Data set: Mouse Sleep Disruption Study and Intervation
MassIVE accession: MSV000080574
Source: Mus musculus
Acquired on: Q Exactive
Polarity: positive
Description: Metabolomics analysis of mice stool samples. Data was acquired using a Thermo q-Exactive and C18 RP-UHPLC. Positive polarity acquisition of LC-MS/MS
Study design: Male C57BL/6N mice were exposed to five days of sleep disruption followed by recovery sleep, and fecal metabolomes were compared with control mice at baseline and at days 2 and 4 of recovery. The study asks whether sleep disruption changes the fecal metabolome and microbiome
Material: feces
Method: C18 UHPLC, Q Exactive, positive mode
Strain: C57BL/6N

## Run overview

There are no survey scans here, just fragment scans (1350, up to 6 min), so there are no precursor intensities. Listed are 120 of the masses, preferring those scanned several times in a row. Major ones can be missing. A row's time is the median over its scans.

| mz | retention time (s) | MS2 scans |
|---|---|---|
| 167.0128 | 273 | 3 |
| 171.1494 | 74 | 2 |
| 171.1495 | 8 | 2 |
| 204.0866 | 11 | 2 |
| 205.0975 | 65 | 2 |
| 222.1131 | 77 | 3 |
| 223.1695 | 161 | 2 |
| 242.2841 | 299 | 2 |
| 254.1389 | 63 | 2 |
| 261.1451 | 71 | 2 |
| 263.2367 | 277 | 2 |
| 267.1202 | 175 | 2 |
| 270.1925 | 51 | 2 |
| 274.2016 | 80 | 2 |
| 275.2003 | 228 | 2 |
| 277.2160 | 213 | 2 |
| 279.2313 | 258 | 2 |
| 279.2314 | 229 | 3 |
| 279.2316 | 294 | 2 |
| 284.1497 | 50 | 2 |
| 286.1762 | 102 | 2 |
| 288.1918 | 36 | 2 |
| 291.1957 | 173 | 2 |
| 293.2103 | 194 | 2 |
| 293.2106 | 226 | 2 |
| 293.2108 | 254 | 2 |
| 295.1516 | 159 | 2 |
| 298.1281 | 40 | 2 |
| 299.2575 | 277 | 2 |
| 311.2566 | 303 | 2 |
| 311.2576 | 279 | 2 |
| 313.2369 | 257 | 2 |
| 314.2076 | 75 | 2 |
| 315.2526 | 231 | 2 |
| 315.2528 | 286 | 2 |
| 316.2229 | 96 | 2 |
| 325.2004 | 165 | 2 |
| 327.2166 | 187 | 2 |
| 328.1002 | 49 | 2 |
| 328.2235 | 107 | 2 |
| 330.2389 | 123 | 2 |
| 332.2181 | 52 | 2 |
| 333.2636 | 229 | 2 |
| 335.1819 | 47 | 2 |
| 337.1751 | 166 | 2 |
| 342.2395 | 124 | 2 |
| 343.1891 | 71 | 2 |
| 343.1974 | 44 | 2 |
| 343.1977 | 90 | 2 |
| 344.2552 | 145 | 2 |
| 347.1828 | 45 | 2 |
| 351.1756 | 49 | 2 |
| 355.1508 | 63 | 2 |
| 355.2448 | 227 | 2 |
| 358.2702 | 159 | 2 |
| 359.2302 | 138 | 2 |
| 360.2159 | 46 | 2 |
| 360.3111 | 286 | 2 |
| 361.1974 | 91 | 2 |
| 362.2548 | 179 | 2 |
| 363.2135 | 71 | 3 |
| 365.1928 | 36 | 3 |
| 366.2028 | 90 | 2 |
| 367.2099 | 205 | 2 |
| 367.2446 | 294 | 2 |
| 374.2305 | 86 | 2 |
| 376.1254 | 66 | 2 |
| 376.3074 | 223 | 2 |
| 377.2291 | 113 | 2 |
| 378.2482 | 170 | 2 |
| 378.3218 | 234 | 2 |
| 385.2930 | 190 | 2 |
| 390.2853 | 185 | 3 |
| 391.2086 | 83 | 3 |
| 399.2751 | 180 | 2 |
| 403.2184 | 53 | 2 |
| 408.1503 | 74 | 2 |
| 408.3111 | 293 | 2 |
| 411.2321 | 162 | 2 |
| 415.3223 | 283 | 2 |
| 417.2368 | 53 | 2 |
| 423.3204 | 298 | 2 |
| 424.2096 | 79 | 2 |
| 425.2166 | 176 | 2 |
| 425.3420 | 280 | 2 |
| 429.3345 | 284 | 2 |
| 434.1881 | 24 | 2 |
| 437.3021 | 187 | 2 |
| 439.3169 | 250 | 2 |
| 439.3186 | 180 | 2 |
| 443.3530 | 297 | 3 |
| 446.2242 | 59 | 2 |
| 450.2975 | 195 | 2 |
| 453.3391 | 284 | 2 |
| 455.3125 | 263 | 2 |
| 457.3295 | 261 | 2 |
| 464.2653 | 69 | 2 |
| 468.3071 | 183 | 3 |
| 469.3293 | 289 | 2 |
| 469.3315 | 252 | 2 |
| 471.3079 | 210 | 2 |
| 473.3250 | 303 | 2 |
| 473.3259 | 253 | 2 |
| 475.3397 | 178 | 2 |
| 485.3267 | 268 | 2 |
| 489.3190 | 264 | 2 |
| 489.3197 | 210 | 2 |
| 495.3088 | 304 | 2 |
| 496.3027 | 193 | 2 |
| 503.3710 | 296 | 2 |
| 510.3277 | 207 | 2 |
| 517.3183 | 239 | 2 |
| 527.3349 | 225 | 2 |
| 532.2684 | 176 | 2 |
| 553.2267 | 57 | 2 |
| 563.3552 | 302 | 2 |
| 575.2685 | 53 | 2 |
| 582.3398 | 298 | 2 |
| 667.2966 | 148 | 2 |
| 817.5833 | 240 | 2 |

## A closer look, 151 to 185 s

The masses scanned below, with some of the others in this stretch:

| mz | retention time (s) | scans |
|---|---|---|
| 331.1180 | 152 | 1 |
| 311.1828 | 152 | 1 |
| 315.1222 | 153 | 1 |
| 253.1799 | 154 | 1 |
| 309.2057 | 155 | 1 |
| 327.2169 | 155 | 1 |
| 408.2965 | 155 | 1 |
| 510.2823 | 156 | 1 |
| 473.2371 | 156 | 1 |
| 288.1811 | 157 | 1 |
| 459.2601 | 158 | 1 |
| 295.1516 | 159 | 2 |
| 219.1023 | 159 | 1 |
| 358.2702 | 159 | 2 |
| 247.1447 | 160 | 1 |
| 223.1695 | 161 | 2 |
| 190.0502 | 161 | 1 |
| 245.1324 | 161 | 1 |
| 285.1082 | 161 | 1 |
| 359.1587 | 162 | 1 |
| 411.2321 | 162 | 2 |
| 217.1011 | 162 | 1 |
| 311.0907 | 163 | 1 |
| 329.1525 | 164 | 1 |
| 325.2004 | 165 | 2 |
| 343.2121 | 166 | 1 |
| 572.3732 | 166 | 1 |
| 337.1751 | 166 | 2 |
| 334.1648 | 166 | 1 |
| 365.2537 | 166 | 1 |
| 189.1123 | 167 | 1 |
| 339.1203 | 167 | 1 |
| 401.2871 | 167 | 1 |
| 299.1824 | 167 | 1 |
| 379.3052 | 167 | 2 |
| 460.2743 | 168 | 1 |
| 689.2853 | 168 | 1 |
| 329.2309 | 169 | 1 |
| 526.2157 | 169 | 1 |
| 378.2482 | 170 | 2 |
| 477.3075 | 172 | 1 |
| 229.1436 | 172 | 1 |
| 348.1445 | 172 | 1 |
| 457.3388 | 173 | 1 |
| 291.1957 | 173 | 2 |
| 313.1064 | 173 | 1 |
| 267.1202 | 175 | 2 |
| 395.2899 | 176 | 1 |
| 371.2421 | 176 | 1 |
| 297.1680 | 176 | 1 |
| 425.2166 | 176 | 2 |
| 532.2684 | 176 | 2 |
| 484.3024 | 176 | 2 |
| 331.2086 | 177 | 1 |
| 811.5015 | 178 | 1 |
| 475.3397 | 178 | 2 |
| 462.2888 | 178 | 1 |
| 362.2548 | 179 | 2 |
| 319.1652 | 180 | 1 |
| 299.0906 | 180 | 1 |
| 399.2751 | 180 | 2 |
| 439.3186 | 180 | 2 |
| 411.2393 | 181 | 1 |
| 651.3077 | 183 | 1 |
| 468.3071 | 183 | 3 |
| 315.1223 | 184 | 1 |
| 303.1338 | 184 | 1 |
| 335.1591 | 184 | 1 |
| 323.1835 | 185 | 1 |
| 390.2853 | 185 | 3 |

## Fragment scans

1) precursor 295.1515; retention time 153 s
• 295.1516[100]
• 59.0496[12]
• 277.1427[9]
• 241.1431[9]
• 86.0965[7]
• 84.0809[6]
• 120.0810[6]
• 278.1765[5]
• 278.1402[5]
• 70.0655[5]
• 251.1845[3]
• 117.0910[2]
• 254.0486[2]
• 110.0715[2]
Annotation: By mass alone: 120.0810 C8H10N+, 86.0965 C5H12N+, 84.0809 C5H10N+, 70.0655 C4H8N+, 59.0496 C3H7O+.

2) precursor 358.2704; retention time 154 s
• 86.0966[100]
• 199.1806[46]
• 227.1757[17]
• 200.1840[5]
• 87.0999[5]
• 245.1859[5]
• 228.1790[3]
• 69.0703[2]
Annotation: Ion C18H36N3O4+, likely [M+H]+ of C18H35N3O4; structure open.
Ranked candidates for C18H35N3O4 [M+H]+: Leu-leu-leu, CC(C)CC(N)C(=O)NC(CC(C)C)C(=O)NC(CC(C)C)C(=O)O 0.15; Ile-Ile-Ile, CCC(C)C(N)C(=O)NC(C(=O)NC(C(=O)O)C(C)CC)C(C)CC 0.04; none of these 0.81
Peaks: 86.0966 C5H12N+; 199.1806 C11H23N2O+; 227.1757 C12H23N2O2+; 245.1859 C12H25N2O3+

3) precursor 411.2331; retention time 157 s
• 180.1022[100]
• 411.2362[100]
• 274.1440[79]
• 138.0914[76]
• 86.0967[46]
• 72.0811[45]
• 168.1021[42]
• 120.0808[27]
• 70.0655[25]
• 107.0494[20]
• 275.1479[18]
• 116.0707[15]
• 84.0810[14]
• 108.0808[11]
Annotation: By mass alone: 120.0808 C8H10N+, 116.0707 C5H10NO2+, 108.0808 C7H10N+, 86.0967 C5H12N+, 84.0810 C5H10N+, 72.0811 C4H10N+, 70.0655 C4H8N+.

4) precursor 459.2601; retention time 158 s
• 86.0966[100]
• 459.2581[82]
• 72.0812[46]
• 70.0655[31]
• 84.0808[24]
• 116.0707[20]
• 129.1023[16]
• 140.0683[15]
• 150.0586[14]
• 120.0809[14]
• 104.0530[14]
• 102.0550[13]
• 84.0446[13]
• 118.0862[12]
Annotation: By mass alone: 120.0809 C8H10N+, 118.0862 C5H12NO2+, 116.0707 C5H10NO2+, 102.0550 C4H8NO2+, 86.0966 C5H12N+, 84.0808 C5H10N+, 84.0446 C4H6NO+, 72.0812 C4H10N+, 70.0655 C4H8N+.

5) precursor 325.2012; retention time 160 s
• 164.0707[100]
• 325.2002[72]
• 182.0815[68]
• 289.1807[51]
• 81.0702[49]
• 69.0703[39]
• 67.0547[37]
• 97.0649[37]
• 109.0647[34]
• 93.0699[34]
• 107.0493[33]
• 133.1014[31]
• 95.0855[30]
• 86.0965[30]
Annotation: Mass differences fit 2 H2O to 289.1807. By mass alone: 133.1014 C10H13+, 95.0855 C7H11+, 93.0699 C7H9+, 86.0965 C5H12N+, 81.0702 C6H9+, 69.0703 C5H9+, 67.0547 C5H7+.

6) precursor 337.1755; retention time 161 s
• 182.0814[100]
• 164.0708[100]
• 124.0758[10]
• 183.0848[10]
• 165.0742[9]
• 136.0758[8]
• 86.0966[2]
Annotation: Ion C17H25N2O5+, likely [M+H]+ of C17H24N2O5; structure open. This scan alone may not settle the call.
Peaks: 124.0758 C7H10NO+; 136.0758 C8H10NO+; 164.0708 C9H10NO2+; 182.0814 C9H12NO3+

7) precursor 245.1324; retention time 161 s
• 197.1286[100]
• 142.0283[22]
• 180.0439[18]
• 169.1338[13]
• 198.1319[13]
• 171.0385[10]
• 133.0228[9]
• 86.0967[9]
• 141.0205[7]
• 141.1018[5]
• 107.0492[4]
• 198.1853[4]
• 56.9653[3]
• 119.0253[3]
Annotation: Mass differences fit CH4S to 197.1286. By mass alone: 86.0967 C5H12N+. Candidate ion formulas, none certain: C11H21N2O2S+ 0.13.

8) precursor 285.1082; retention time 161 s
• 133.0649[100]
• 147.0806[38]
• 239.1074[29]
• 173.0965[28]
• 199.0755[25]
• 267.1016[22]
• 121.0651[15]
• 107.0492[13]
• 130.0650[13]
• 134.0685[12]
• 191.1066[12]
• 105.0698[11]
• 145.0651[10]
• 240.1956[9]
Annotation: Candidate ion formulas, none certain: C12H17N2O6+ 0.71. Top candidate: [M+H]+ of C12H16N2O6. Under C12H17N2O6+: assigned ions: 147.0806 C10H11O+, 145.0651 C10H9O+, 133.0649 C9H9O+, 130.0650 C9H8N+, 121.0651 C8H9O+, 107.0492 C7H7O+, 105.0698 C8H9+.

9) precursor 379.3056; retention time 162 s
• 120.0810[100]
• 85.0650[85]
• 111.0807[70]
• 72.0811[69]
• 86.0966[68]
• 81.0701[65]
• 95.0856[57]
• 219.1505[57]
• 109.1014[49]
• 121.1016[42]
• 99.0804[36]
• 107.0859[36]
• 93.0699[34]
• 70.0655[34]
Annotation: By mass alone: 121.1016 C9H13+, 120.0810 C8H10N+, 109.1014 C8H13+, 107.0859 C8H11+, 95.0856 C7H11+, 93.0699 C7H9+, 86.0966 C5H12N+, 81.0701 C6H9+, 72.0811 C4H10N+, 70.0655 C4H8N+. Candidate ion formulas, none certain: C21H39N4O2+ 0.12.

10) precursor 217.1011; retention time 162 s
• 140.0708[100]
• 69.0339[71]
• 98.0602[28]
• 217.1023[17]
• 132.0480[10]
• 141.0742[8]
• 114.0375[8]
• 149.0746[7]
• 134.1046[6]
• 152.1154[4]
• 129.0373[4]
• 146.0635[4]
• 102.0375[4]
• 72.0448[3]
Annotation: Ion C9H17N2O2S+, likely [M+H]+ of C9H16N2O2S; structure open. Class: Carboxylic acids and derivatives.
Peaks: 69.0339 C4H5O+; 98.0602 C5H8NO+; 114.0375 C5H8NS+; 129.0373 C6H9OS+; 132.0480 C5H10NOS+; 140.0708 C7H10NO2+; 149.0746 C5H13N2OS+; 217.1023 precursor

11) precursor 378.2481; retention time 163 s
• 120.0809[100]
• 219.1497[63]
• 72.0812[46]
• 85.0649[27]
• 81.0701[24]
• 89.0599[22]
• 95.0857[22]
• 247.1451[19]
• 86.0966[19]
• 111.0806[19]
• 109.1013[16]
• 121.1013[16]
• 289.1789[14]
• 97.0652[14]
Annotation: Tentative composition C18H36NO7+. This scan alone may not settle the call.
Peaks: 81.0701 C6H9+; 85.0649 C5H9O+; 89.0599 C4H9O2+; 95.0857 C7H11+; 97.0652 C6H9O+; 109.1013 C8H13+; 111.0806 C7H11O+; 121.1013 C9H13+; 289.1789 C18H25O3+

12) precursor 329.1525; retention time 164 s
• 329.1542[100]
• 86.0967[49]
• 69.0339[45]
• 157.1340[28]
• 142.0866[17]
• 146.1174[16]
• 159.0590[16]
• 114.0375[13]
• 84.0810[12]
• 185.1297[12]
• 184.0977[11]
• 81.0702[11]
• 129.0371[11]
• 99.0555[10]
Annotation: Tentative composition C15H25N2O4S+.
Peaks: 69.0339 C4H5O+; 81.0702 C6H9+; 84.0810 C5H10N+; 86.0967 C5H12N+; 99.0555 C4H7N2O+; 114.0375 C5H8NS+; 129.0371 C6H9OS+; 142.0866 C7H12NO2+; 146.1174 C7H16NO2+; 157.1340 C8H17N2O+; 159.0590 C6H11N2OS+; 184.0977 C9H14NO3+; 185.1297 C9H17N2O2+; 329.1542 precursor

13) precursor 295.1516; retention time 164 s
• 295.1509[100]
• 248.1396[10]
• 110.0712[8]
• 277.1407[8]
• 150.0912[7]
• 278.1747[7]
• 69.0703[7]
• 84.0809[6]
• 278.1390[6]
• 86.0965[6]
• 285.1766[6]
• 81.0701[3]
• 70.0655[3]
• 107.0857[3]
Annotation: Mass differences fit H2O to 277.1407. By mass alone: 107.0857 C8H11+, 86.0965 C5H12N+, 84.0809 C5H10N+, 81.0701 C6H9+, 70.0655 C4H8N+, 69.0703 C5H9+.

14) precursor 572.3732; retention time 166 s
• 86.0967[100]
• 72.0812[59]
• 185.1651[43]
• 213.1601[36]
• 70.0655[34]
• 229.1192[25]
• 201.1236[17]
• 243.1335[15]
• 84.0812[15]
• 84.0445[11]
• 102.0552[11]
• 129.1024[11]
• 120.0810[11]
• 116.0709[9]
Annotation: By mass alone: 120.0810 C8H10N+, 116.0709 C5H10NO2+, 102.0552 C4H8NO2+, 86.0967 C5H12N+, 84.0812 C5H10N+, 84.0445 C4H6NO+, 72.0812 C4H10N+, 70.0655 C4H8N+.

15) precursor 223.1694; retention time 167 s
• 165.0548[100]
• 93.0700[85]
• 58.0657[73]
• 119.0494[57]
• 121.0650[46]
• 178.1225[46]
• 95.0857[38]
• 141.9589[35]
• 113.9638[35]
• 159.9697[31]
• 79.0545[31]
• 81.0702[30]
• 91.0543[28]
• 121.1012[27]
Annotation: Tentative composition C14H23O2+.
Peaks: 79.0545 C6H7+; 81.0702 C6H9+; 91.0543 C7H7+; 93.0700 C7H9+; 95.0857 C7H11+; 119.0494 C8H7O+; 121.0650 C8H9O+; 121.1012 C9H13+

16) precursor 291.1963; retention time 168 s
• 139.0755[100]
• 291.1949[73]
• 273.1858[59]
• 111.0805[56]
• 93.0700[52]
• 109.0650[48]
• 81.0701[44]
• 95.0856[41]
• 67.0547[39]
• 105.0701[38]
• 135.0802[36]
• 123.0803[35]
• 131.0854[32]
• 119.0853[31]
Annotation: Mass differences fit H2O to 273.1858. By mass alone: 131.0854 C10H11+, 119.0853 C9H11+, 105.0701 C8H9+, 95.0856 C7H11+, 93.0700 C7H9+, 81.0701 C6H9+, 67.0547 C5H7+.

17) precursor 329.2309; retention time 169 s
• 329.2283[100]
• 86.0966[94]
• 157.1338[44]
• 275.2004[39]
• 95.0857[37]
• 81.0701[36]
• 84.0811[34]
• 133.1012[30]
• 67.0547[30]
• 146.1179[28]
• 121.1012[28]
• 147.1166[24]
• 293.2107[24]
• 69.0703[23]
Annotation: Mass differences fit 2 H2O to 293.2107, 3 H2O to 275.2004. By mass alone: 147.1166 C11H15+, 133.1012 C10H13+, 121.1012 C9H13+, 95.0857 C7H11+, 86.0966 C5H12N+, 84.0811 C5H10N+, 81.0701 C6H9+, 69.0703 C5H9+, 67.0547 C5H7+.

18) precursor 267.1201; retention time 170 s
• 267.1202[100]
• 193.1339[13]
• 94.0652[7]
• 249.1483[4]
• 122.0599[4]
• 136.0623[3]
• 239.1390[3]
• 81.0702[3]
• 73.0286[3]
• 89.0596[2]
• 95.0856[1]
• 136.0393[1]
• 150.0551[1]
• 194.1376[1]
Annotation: Tentative composition C12H20NaO5+. This spectrum alone may not be enough to confirm it.

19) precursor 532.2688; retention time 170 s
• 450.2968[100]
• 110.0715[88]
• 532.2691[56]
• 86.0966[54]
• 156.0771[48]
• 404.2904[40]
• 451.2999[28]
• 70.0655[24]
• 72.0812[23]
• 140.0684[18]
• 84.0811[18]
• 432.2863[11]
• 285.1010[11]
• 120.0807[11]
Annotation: By mass alone: 120.0807 C8H10N+, 86.0966 C5H12N+, 84.0811 C5H10N+, 72.0812 C4H10N+, 70.0655 C4H8N+.

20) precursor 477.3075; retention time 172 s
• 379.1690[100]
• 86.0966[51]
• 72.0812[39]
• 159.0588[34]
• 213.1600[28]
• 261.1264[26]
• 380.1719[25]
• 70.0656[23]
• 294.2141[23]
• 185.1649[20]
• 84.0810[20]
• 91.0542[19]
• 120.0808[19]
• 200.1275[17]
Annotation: Ion C25H41N4O5+, likely [M+H]+ of C25H40N4O5; structure open. Class: Polypeptides. This scan alone may not settle the call.
Peaks: 70.0656 C4H8N+; 72.0812 C4H10N+; 84.0810 C5H10N+; 86.0966 C5H12N+; 91.0542 C7H7+; 120.0808 C8H10N+; 185.1649 C10H21N2O+; 200.1275 C10H18NO3+; 213.1600 C11H21N2O2+

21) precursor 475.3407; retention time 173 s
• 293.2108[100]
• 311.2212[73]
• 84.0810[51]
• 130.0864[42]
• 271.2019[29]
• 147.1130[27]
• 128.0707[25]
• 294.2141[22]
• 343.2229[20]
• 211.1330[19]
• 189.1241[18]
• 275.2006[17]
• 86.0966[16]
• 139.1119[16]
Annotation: Tentative composition C24H47N2O7+.
Peaks: 84.0810 C5H10N+; 86.0966 C5H12N+; 128.0707 C6H10NO2+; 130.0864 C6H12NO2+; 139.1119 C9H15O+; 147.1130 C6H15N2O2+; 189.1241 C8H17N2O3+; 211.1330 C12H19O3+; 271.2019 C14H27N2O3+; 311.2212 C18H31O4+; 343.2229 C17H31N2O5+

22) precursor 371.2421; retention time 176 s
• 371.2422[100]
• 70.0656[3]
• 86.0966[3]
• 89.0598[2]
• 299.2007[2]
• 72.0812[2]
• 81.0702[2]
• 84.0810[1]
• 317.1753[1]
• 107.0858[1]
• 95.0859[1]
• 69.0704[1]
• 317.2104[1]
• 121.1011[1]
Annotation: Mass differences fit 3 H2O to 317.2104. By mass alone: 121.1011 C9H13+, 107.0858 C8H11+, 95.0859 C7H11+, 89.0598 C4H9O2+, 86.0966 C5H12N+, 84.0810 C5H10N+, 81.0702 C6H9+, 72.0812 C4H10N+, 70.0656 C4H8N+, 69.0704 C5H9+.

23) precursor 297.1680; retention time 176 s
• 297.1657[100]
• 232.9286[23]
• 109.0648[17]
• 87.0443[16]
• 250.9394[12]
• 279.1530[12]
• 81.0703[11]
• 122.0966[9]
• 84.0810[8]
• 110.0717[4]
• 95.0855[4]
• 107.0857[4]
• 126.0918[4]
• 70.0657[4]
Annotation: By mass alone: 122.0966 C8H12N+, 107.0857 C8H11+, 95.0855 C7H11+, 87.0443 C4H7O2+, 84.0810 C5H10N+, 81.0703 C6H9+, 70.0657 C4H8N+.

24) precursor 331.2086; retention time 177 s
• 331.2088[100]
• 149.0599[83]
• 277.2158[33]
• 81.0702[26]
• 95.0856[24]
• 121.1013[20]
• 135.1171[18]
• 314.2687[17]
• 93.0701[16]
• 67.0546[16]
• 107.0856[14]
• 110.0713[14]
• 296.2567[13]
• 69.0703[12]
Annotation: By mass alone: 135.1171 C10H15+, 121.1013 C9H13+, 107.0856 C8H11+, 95.0856 C7H11+, 93.0701 C7H9+, 81.0702 C6H9+, 69.0703 C5H9+, 67.0546 C5H7+.

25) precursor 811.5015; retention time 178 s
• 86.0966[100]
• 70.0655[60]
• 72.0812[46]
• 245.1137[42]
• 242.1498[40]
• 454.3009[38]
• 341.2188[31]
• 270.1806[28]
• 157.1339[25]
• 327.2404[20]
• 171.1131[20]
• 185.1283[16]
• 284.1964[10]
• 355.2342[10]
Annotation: By mass alone: 86.0966 C5H12N+, 72.0812 C4H10N+, 70.0655 C4H8N+.

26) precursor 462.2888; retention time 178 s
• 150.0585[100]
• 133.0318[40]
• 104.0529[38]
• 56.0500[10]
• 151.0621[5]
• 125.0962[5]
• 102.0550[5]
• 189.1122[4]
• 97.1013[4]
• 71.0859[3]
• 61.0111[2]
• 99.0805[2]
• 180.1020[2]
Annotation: Tentative composition C23H44NO6S+.
Peaks: 56.0500 C3H6N+; 97.1013 C7H13+; 102.0550 C4H8NO2+; 104.0529 C4H10NS+; 125.0962 C8H13O+; 133.0318 C5H9O2S+; 150.0585 C5H12NO2S+; 189.1122 C9H17O4+

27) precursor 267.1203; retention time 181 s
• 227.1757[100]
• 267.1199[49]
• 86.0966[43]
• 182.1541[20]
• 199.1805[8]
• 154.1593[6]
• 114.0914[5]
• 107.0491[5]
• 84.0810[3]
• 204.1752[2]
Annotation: By mass alone: 86.0966 C5H12N+.

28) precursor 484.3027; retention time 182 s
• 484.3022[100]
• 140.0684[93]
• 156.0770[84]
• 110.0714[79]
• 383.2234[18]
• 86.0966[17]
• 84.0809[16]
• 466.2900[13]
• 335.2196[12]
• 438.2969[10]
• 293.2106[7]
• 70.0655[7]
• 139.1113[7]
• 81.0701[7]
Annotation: Ion C24H42N3O7+, likely [M+H]+ of C24H41N3O7; structure open. Class: Carboxylic acids and derivatives. This scan alone may not settle the call.
Peaks: 70.0655 C4H8N+; 81.0701 C6H9+; 84.0809 C5H10N+; 86.0966 C5H12N+; 110.0714 C5H8N3+; 139.1113 C9H15O+; 156.0770 C6H10N3O2+; 293.2106 C18H29O3+; 335.2196 C15H31N2O6+; 383.2234 C22H29N3O3+•; 438.2969 C23H40N3O5+; 466.2900 C24H40N3O6+; 484.3022 precursor

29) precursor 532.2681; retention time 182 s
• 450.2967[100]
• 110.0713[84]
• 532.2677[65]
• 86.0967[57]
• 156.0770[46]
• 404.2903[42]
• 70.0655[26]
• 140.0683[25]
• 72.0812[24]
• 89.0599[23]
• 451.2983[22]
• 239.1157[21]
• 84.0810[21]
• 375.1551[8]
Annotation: By mass alone: 89.0599 C4H9O2+, 86.0967 C5H12N+, 84.0810 C5H10N+, 72.0812 C4H10N+, 70.0655 C4H8N+.

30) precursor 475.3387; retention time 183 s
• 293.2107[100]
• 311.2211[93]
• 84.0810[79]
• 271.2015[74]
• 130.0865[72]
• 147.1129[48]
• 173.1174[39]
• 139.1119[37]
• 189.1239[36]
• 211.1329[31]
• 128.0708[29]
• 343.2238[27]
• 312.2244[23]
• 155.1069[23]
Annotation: Tentative composition C24H47N2O7+.
Peaks: 84.0810 C5H10N+; 128.0708 C6H10NO2+; 130.0865 C6H12NO2+; 139.1119 C9H15O+; 147.1129 C6H15N2O2+; 155.1069 C9H15O2+; 173.1174 C9H17O3+; 189.1239 C8H17N2O3+; 211.1329 C12H19O3+; 271.2015 C14H27N2O3+; 311.2211 C18H31O4+; 343.2238 C17H31N2O5+

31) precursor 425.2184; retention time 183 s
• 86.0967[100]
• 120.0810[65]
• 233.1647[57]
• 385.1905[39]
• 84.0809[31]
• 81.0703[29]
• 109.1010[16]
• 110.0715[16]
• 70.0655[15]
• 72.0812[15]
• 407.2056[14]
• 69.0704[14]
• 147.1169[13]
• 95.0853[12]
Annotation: Candidate ion formulas, none certain: C23H29N4O4+ 0.64. Top candidate: [M+H]+ of C23H28N4O4. Under C23H29N4O4+: peaks explained: 407.2056 C23H27N4O3+, 233.1647 C14H21N2O+, 147.1169 C11H15+, 120.0810 C8H10N+, 110.0715 C5H8N3+, 109.1010 C8H13+, 95.0853 C7H11+, 86.0967 C5H12N+, 84.0809 C5H10N+, 81.0703 C6H9+, 72.0812 C4H10N+, 70.0655 C4H8N+, 69.0704 C5H9+.

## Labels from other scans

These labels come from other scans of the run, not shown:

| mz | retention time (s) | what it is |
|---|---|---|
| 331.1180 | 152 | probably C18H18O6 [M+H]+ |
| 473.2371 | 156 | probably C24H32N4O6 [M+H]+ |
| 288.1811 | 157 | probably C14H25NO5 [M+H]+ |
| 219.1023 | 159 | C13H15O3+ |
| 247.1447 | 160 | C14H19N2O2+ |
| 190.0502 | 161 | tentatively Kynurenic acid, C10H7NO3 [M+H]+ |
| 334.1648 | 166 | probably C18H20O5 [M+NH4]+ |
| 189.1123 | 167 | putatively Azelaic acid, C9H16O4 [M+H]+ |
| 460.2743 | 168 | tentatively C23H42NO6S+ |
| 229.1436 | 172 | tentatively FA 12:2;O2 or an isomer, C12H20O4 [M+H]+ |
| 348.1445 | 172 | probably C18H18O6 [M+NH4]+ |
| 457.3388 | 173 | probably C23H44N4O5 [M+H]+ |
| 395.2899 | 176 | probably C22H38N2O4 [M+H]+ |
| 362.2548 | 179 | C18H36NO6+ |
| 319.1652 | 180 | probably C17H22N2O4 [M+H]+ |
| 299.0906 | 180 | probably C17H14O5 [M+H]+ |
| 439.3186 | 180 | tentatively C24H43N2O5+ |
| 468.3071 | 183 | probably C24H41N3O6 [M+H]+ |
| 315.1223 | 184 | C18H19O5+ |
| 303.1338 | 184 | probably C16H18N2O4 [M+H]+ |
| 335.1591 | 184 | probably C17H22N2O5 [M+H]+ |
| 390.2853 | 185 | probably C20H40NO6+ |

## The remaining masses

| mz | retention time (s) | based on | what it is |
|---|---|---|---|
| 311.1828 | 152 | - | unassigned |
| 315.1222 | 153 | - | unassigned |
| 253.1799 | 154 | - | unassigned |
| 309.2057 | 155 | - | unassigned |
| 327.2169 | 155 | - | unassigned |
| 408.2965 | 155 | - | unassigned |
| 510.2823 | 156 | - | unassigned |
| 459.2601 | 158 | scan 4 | unassigned |
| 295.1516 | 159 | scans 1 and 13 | unassigned |
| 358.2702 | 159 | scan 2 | probably C18H35N3O4 [M+H]+ |
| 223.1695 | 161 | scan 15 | tentatively C14H23O2+ |
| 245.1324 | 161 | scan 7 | unassigned |
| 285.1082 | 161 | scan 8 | unassigned |
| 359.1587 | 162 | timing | probably [M+Na]+ of the molecule that gives 337.1751 (C17H24N2O5) |
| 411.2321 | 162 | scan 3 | unassigned |
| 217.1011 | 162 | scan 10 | probably C9H16N2O2S [M+H]+ |
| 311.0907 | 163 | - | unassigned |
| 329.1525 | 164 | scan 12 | tentatively C15H25N2O4S+ |
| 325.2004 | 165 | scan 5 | unassigned |
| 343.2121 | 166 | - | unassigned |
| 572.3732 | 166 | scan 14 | unassigned |
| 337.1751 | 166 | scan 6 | probably C17H24N2O5 [M+H]+ |
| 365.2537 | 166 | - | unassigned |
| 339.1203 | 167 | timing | probably [M+Na]+ of the molecule that gives 334.1648 (C18H20O5) |
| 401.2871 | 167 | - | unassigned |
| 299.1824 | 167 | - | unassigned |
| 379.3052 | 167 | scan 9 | unassigned |
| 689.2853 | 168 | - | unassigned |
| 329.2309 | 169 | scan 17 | unassigned |
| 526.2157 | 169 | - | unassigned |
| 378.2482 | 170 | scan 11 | tentatively C18H36NO7+ |
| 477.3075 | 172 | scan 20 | probably C25H40N4O5 [M+H]+ |
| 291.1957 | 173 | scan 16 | unassigned |
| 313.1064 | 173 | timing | probably [M+H-H2O]+ of the molecule that gives 348.1445 (C18H18O6) |
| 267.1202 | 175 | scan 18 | tentatively C12H20NaO5+ |
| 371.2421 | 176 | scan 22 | unassigned |
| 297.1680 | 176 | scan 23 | unassigned |
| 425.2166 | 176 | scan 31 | unassigned |
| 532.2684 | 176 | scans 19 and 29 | unassigned |
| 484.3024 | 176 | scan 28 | probably C24H41N3O7 [M+H]+ |
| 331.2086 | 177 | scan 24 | unassigned |
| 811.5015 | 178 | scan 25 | unassigned |
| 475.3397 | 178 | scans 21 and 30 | tentatively C24H47N2O7+ |
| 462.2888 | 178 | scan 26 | tentatively C23H44NO6S+ |
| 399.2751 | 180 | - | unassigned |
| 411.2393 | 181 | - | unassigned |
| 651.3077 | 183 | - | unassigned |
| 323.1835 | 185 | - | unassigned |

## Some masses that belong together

- At 166 s, 2 masses probably come from one molecule, C17H24N2O5: 337.1751 [M+H]+ and 359.1587 [M+Na]+.
- At 166 s, 2 masses probably come from one molecule, C18H20O5: 334.1648 [M+NH4]+ and 339.1203 [M+Na]+.
- At 172 s, 2 masses probably come from one molecule, C18H18O6: 348.1445 [M+NH4]+ and 313.1064 [M+H-H2O]+.